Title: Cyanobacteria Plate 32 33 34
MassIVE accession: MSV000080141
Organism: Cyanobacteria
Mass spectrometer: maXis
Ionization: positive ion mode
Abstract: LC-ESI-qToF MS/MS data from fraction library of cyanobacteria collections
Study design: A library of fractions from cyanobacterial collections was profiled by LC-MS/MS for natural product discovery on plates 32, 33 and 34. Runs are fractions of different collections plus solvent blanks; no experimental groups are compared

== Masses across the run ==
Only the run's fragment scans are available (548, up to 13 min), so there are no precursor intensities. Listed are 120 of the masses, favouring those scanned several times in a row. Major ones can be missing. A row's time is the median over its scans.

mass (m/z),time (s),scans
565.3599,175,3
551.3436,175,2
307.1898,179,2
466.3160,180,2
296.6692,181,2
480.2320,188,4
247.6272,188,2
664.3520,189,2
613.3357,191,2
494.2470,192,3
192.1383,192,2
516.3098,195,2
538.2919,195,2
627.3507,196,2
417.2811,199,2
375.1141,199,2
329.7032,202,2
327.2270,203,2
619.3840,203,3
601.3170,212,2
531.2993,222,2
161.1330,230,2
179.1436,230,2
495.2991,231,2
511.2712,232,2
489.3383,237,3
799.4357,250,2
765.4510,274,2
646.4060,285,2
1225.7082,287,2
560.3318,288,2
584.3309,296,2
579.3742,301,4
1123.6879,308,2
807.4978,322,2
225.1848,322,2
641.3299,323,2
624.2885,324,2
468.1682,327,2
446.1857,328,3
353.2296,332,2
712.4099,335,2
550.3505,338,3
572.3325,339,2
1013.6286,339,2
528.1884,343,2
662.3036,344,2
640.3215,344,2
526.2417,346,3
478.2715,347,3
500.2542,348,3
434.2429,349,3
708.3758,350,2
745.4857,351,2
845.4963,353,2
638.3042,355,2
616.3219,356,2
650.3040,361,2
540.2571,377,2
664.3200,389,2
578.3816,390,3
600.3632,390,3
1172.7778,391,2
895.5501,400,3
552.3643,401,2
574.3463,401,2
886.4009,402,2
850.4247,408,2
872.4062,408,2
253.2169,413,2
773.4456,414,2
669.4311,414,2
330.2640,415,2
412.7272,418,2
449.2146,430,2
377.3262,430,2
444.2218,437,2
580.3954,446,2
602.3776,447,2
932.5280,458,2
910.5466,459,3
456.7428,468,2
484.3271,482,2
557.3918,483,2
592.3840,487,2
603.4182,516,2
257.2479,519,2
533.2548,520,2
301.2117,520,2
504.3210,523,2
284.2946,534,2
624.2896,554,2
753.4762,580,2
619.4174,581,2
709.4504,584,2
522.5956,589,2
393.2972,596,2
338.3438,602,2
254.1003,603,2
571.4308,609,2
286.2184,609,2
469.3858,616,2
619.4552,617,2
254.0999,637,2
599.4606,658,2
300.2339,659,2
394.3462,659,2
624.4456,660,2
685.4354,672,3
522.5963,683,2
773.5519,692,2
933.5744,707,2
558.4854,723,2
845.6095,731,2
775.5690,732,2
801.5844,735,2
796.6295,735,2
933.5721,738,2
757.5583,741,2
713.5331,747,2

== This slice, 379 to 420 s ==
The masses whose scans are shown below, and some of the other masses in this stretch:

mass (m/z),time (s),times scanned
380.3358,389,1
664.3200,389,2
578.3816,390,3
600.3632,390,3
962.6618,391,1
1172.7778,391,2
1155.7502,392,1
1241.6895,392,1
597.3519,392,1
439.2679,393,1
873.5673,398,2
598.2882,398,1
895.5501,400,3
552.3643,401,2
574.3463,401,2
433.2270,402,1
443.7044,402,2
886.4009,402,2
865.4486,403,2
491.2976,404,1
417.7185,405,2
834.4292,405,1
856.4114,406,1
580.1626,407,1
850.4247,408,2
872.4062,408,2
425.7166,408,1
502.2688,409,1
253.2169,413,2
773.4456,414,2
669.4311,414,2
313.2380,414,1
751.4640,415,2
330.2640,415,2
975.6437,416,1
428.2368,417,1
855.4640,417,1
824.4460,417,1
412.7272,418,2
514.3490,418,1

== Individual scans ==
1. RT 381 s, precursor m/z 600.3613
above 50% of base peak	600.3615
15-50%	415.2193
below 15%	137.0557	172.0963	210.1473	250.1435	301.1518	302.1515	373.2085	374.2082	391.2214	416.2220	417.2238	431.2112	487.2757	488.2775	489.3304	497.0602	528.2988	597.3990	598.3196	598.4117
Ion formula probably C31H51N3NaO7+. Another ion of the same compound would help confirm this.
Peak assignments:
137.0557: C3H9N2O4+
172.0963: C8H14NO3+
250.1435: C14H20NO3+
301.1518: C15H22N2NaO3+
373.2085: C19H30N2NaO4+
374.2082: C20H28N3O4+
415.2193: C21H32N2NaO5+
487.2757: C25H40N2NaO6+
600.3615: C31H51N3NaO7+ (precursor)

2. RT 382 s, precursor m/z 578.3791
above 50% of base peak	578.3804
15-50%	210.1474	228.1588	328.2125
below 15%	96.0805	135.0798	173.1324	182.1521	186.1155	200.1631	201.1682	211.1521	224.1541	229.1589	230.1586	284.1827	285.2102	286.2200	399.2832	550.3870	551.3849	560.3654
Ion formula probably C31H52N3O7+.
Peak assignments:
96.0805: C6H10N+
135.0798: C9H11O+
173.1324: C13H17+
200.1631: C11H22NO2+
210.1474: C12H20NO2+
228.1588: C12H22NO3+
229.1589: C16H21O+
284.1827: C10H26N3O6+
285.2102: C19H27NO+•
328.2125: C17H30NO5+
399.2832: C21H39N2O5+
550.3870: C30H52N3O6+ loss of CO
560.3654: C31H50N3O6+ loss of H2O
578.3804: C31H52N3O7+ (precursor)

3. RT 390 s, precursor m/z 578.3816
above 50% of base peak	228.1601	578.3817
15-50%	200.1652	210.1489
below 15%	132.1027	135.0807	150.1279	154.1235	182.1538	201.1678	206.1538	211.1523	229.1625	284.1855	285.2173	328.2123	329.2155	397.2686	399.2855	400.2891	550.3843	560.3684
Ion formula probably C31H52N3O7+.
Peak assignments:
132.1027: C6H14NO2+
135.0807: C9H11O+
182.1538: C11H20NO+
200.1652: C11H22NO2+
210.1489: C12H20NO2+
228.1601: C12H22NO3+
284.1855: C15H26NO4+
285.2173: C15H29N2O3+
328.2123: C17H30NO5+
399.2855: C21H39N2O5+
550.3843: C30H52N3O6+ loss of CO
578.3817: C31H52N3O7+ (precursor)

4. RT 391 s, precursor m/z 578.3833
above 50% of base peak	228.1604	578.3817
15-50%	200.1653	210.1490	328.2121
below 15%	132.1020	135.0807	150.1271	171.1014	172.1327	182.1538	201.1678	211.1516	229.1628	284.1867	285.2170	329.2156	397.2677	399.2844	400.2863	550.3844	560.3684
Ion formula probably C31H52N3O7+.
Peak assignments:
132.1020: C6H14NO2+
135.0807: C9H11O+
182.1538: C11H20NO+
200.1653: C11H22NO2+
210.1490: C12H20NO2+
228.1604: C12H22NO3+
284.1867: C15H26NO4+
285.2170: C15H29N2O3+
328.2121: C17H30NO5+
399.2844: C21H39N2O5+
550.3844: C30H52N3O6+ loss of CO
560.3684: C31H50N3O6+ loss of H2O
578.3817: C31H52N3O7+ (precursor)

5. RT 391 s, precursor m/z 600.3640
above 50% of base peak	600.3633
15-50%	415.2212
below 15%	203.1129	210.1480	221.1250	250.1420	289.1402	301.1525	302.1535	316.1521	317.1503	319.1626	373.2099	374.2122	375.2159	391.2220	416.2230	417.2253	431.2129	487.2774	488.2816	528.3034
Ion formula probably C31H51N3NaO7+. Another ion of the same compound would help confirm this.
Peak assignments:
210.1480: C12H20NO2+
431.2129: C21H32N2NaO6+
600.3633: C31H51N3NaO7+ (precursor)

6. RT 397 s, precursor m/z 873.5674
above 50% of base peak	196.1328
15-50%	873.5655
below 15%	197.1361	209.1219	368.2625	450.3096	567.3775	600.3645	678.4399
Ion formula probably C46H77N6O10+.
Peak assignments:
196.1328: C11H18NO2+
600.3645: C33H50N3O7+
873.5655: C46H77N6O10+ (precursor)

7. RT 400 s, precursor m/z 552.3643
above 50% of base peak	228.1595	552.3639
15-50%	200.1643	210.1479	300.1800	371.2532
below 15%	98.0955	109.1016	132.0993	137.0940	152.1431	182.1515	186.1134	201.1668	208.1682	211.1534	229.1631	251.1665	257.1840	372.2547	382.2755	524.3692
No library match. Formula: undetermined. Fragments with one fitting formula: 152.1431 C10H18N+, 109.1016 C8H13+.

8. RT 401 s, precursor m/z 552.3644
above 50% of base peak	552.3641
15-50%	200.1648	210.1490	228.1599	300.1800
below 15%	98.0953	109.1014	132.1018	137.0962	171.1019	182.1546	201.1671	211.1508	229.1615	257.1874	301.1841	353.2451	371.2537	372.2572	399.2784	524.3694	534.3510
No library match. Tentative formulas, best first: C29H50N3O7+ 0.59. Top candidate: [M+H]+ of C29H49N3O7. Assuming C29H50N3O7+: fragment formulas: 534.3510 C29H48N3O6+, 524.3694 C28H50N3O6+, 371.2537 C19H35N2O5+, 353.2451 C19H33N2O4+, 300.1800 C15H26NO5+, 257.1874 C13H25N2O3+, 228.1599 C12H22NO3+, 210.1490 C12H20NO2+, 200.1648 C11H22NO2+, 182.1546 C11H20NO+, 171.1019 C9H15O3+, 137.0962 C9H13O+, 132.1018 C6H14NO2+, 109.1014 C8H13+, 98.0953 C6H12N+. Neutral losses: CO to 524.3694.

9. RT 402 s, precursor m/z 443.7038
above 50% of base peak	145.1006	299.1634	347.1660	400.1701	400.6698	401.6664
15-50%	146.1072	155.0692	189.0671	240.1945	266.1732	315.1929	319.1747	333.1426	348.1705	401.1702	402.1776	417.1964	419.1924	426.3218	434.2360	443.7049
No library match. Formula: undetermined. Fragments with one fitting formula: 145.1006 C11H13+.

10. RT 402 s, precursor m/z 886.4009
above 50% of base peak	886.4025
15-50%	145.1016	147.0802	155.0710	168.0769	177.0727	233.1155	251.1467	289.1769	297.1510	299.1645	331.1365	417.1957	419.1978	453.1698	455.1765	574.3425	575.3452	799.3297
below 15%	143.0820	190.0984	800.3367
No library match. Formula: undetermined. Fragments with one fitting formula: 155.0710 C8H11O3+, 145.1016 C11H13+.

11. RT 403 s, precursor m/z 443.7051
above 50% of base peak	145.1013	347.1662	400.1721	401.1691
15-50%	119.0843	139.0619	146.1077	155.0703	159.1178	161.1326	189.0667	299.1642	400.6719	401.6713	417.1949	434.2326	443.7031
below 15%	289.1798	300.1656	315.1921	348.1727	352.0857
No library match. Formula: undetermined. Fragments with one fitting formula: 161.1326 C12H17+, 159.1178 C12H15+, 145.1013 C11H13+.

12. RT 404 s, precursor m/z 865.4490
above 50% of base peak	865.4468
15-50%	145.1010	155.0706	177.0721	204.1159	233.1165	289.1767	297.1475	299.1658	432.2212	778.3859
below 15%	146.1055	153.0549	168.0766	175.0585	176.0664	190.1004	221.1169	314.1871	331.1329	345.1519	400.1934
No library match. Formula: undetermined. Fragments with one fitting formula: 155.0706 C8H11O3+, 153.0549 C8H9O3+, 145.1010 C11H13+.

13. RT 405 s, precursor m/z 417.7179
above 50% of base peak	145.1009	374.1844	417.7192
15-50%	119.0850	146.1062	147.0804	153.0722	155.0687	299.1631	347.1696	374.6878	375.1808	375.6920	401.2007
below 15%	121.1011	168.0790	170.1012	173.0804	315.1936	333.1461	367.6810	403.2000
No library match. Formula: undetermined. Fragments with one fitting formula: 145.1009 C11H13+, 121.1011 C9H13+, 119.0850 C9H11+.

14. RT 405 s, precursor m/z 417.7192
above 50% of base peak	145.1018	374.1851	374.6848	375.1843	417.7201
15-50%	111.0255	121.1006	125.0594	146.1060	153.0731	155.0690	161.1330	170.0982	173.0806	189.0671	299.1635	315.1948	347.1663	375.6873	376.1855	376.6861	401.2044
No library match. Formula: undetermined. Fragments with one fitting formula: 161.1330 C12H17+, 145.1018 C11H13+, 121.1006 C9H13+.

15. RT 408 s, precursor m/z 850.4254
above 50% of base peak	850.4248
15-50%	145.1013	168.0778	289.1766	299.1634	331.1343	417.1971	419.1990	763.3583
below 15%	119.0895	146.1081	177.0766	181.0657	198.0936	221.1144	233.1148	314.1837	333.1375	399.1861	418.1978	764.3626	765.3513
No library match. Formula: undetermined. Fragments with one fitting formula: 145.1013 C11H13+.

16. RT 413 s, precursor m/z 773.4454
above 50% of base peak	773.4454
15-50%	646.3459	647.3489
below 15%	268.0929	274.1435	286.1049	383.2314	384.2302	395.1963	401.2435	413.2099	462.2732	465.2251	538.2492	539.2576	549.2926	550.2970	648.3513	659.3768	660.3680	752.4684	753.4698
Ion C42H62N4NaO8+, likely [M+Na]+ of C42H62N4O8; structure open. Likely class: Peptidomimetics.
Peak assignments:
274.1435: C16H20NO3+
538.2492: C27H37N3NaO7+
539.2576: C29H40NaO8+
773.4454: C42H62N4NaO8+ (precursor)
Structure candidates for C42H62N4O8 [M+Na]+, most likely first:
0.22 C#CCCCC1OC(=O)C(C(C)CC)N(C)C(=O)C2CCCN2C(=O)C(Cc2ccccc2)OC(=O)C(C(C)CC)N(C)C(=O)C(C(C)C)NC(=O)C1C (in silico)
0.78 not listed

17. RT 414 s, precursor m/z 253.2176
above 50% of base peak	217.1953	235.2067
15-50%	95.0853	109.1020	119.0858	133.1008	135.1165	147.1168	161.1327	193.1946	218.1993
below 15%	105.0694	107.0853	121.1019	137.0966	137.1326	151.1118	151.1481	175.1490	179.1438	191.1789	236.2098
Ion formula C16H29O2+; adduct and structure open.
Peak assignments:
95.0853: C7H11+
105.0694: C8H9+
107.0853: C8H11+
109.1020: C8H13+
119.0858: C9H11+
121.1019: C9H13+
133.1008: C10H13+
135.1165: C10H15+
137.0966: C9H13O+
137.1326: C10H17+
151.1118: C10H15O+
151.1481: C11H19+
175.1490: C13H19+
179.1438: C12H19O+ loss of C4H10O
191.1789: C14H23+ loss of C2H6O2
193.1946: C14H25+ loss of C2H4O2
217.1953: C16H25+ loss of 2 H2O
235.2067: C16H27O+ loss of H2O
Structure candidates for C16H28O2 [M+H]+, most likely first:
0.17 5-[(Z)-dodec-5-enyl]oxolan-2-one, CCCCCCC=CCCCCC1CCC(=O)O1
0.04 6-[(Z)-undec-4-enyl]oxan-2-one, CCCCCCC=CCCCC1CCCC(=O)O1
0.03 12-pentyl-1-oxacyclododec-7-en-2-one, CCCCCC1CCCC=CCCCCC(=O)O1
0.76 not listed

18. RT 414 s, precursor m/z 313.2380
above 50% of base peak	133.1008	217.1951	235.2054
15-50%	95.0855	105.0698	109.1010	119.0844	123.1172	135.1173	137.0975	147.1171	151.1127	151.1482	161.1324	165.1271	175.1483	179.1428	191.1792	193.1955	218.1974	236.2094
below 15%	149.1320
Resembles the [M+H]+ spectrum of *OC(CCC)CC(=O)O with * = one 14:1 acyl chain (m/z 341.2686); the precursor differs by -C2H4. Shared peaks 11, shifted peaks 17. Formula C18H32O4, [M+H]+. The scaffold is a hypothesis.
Peak assignments:
119.0844: C9H11+
123.1172: C9H15+
133.1008: C10H13+
135.1173: C10H15+
147.1171: C11H15+
149.1320: C11H17+
151.1127: C10H15O+
151.1482: C11H19+
161.1324: C12H17+
165.1271: C11H17O+
179.1428: C12H19O+
191.1792: C14H23+
193.1955: C14H25+
217.1951: C16H25+
235.2054: C16H27O+ loss of C2H6O3

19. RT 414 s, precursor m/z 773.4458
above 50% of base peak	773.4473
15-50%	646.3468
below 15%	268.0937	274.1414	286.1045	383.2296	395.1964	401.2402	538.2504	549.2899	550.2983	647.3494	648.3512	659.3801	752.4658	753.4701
Ion C42H62N4NaO8+, likely [M+Na]+ of C42H62N4O8; structure open. Likely class: Peptidomimetics.
Structure candidates for C42H62N4O8 [M+Na]+, most likely first:
0.22 C#CCCCC1OC(=O)C(C(C)CC)N(C)C(=O)C2CCCN2C(=O)C(Cc2ccccc2)OC(=O)C(C(C)CC)N(C)C(=O)C(C(C)C)NC(=O)C1C (in silico)
0.78 not listed

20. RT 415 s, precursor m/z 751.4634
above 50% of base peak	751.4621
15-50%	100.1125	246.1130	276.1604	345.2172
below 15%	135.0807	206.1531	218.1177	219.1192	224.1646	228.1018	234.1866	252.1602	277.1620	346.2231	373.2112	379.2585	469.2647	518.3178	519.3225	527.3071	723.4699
Appears at about the same time as scan 16, and together they fit one molecule, C42H62N4O8, as [M+Na]+ there and [M+H]+ here. The ion is then C42H63N4O8+.
Peak assignments:
100.1125: C6H14N+
135.0807: C9H11O+
206.1531: C13H20NO+
218.1177: C13H16NO2+
224.1646: C13H22NO2+
228.1018: C14H14NO2+
234.1866: C15H24NO+
246.1130: C14H16NO3+
252.1602: C14H22NO3+
276.1604: C16H22NO3+
345.2172: C20H29N2O3+
373.2112: C21H29N2O4+
379.2585: C21H35N2O4+
469.2647: C22H37N4O7+
519.3225: C32H43N2O4+
527.3071: C25H43N4O8+
723.4699: C41H63N4O7+ loss of CO
751.4621: C42H63N4O8+ (precursor)

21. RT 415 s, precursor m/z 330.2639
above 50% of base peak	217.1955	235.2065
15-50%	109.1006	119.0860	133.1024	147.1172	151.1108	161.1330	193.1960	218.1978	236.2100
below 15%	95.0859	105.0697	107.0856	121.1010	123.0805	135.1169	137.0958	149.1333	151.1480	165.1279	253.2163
Elutes with scan 18, and together they fit one molecule, C18H32O4, as [M+H]+ there and [M+NH4]+ here. That would make the ion C18H36NO4+.
Peak assignments:
95.0859: C7H11+
105.0697: C8H9+
107.0856: C8H11+
109.1006: C8H13+
119.0860: C9H11+
121.1010: C9H13+
123.0805: C8H11O+
135.1169: C10H15+
137.0958: C9H13O+
147.1172: C11H15+
149.1333: C11H17+
151.1108: C10H15O+
151.1480: C11H19+
161.1330: C12H17+
165.1279: C11H17O+
193.1960: C14H25+
217.1955: C16H25+
235.2065: C16H27O+
253.2163: C16H29O2+ loss of C2H7NO2

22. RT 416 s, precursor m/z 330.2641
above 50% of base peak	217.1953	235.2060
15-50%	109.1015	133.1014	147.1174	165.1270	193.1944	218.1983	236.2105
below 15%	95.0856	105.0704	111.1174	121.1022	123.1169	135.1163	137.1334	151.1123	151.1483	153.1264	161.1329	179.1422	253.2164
Elutes with scan 18, and the two masses fit one molecule, C18H32O4, as [M+H]+ there and [M+NH4]+ here. That would make the ion C18H36NO4+.
Peak assignments:
95.0856: C7H11+
105.0704: C8H9+
109.1015: C8H13+
111.1174: C8H15+
121.1022: C9H13+
123.1169: C9H15+
133.1014: C10H13+
135.1163: C10H15+
137.1334: C10H17+
147.1174: C11H15+
151.1123: C10H15O+
151.1483: C11H19+
153.1264: C10H17O+
161.1329: C12H17+
165.1270: C11H17O+
179.1422: C12H19O+
193.1944: C14H25+
217.1953: C16H25+
235.2060: C16H27O+
253.2164: C16H29O2+ loss of C2H7NO2

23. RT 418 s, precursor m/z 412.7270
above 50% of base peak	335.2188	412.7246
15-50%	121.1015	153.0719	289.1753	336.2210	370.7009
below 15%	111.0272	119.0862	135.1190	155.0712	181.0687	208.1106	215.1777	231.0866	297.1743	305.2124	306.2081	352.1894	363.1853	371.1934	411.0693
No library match. Formula: undetermined. Fragments with one fitting formula: 155.0712 C8H11O3+, 121.1015 C9H13+, 119.0862 C9H11+.

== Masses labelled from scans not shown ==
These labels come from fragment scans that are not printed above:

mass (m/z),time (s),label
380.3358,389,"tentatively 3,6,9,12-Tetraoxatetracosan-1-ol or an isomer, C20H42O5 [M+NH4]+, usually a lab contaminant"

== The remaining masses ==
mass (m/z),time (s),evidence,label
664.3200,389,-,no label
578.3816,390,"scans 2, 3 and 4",tentatively C31H52N3O7+
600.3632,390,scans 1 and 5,tentatively C31H51N3NaO7+
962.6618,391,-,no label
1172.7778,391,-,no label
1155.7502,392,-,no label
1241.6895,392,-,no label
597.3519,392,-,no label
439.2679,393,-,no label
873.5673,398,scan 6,tentatively C46H77N6O10+
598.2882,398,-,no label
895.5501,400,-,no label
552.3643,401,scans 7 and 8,no label
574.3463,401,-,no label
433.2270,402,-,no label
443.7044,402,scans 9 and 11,no label
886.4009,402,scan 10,no label
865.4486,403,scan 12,no label
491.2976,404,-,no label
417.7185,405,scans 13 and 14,no label
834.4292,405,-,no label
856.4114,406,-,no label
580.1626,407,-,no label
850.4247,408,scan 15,no label
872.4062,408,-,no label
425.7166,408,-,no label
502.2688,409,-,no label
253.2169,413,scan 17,C16H29O2+
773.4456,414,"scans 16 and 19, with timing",probably [M+Na]+ of the molecule that gives 751.4640 (C42H62N4O8)
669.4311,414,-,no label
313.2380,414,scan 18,probably C18H32O4 [M+H]+
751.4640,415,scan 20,probably C42H62N4O8 [M+H]+
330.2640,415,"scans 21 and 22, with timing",probably [M+NH4]+ of the molecule that gives 313.2380 (C18H32O4)
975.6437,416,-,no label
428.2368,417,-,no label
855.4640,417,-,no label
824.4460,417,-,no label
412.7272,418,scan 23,no label
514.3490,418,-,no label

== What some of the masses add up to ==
- At 414 s, 2 masses probably come from one molecule, C18H32O4: 313.2380 [M+H]+ and 330.2640 [M+NH4]+.
- At 415 s, 2 masses probably come from one molecule, C42H62N4O8: 751.4640 [M+H]+ and 773.4456 [M+Na]+.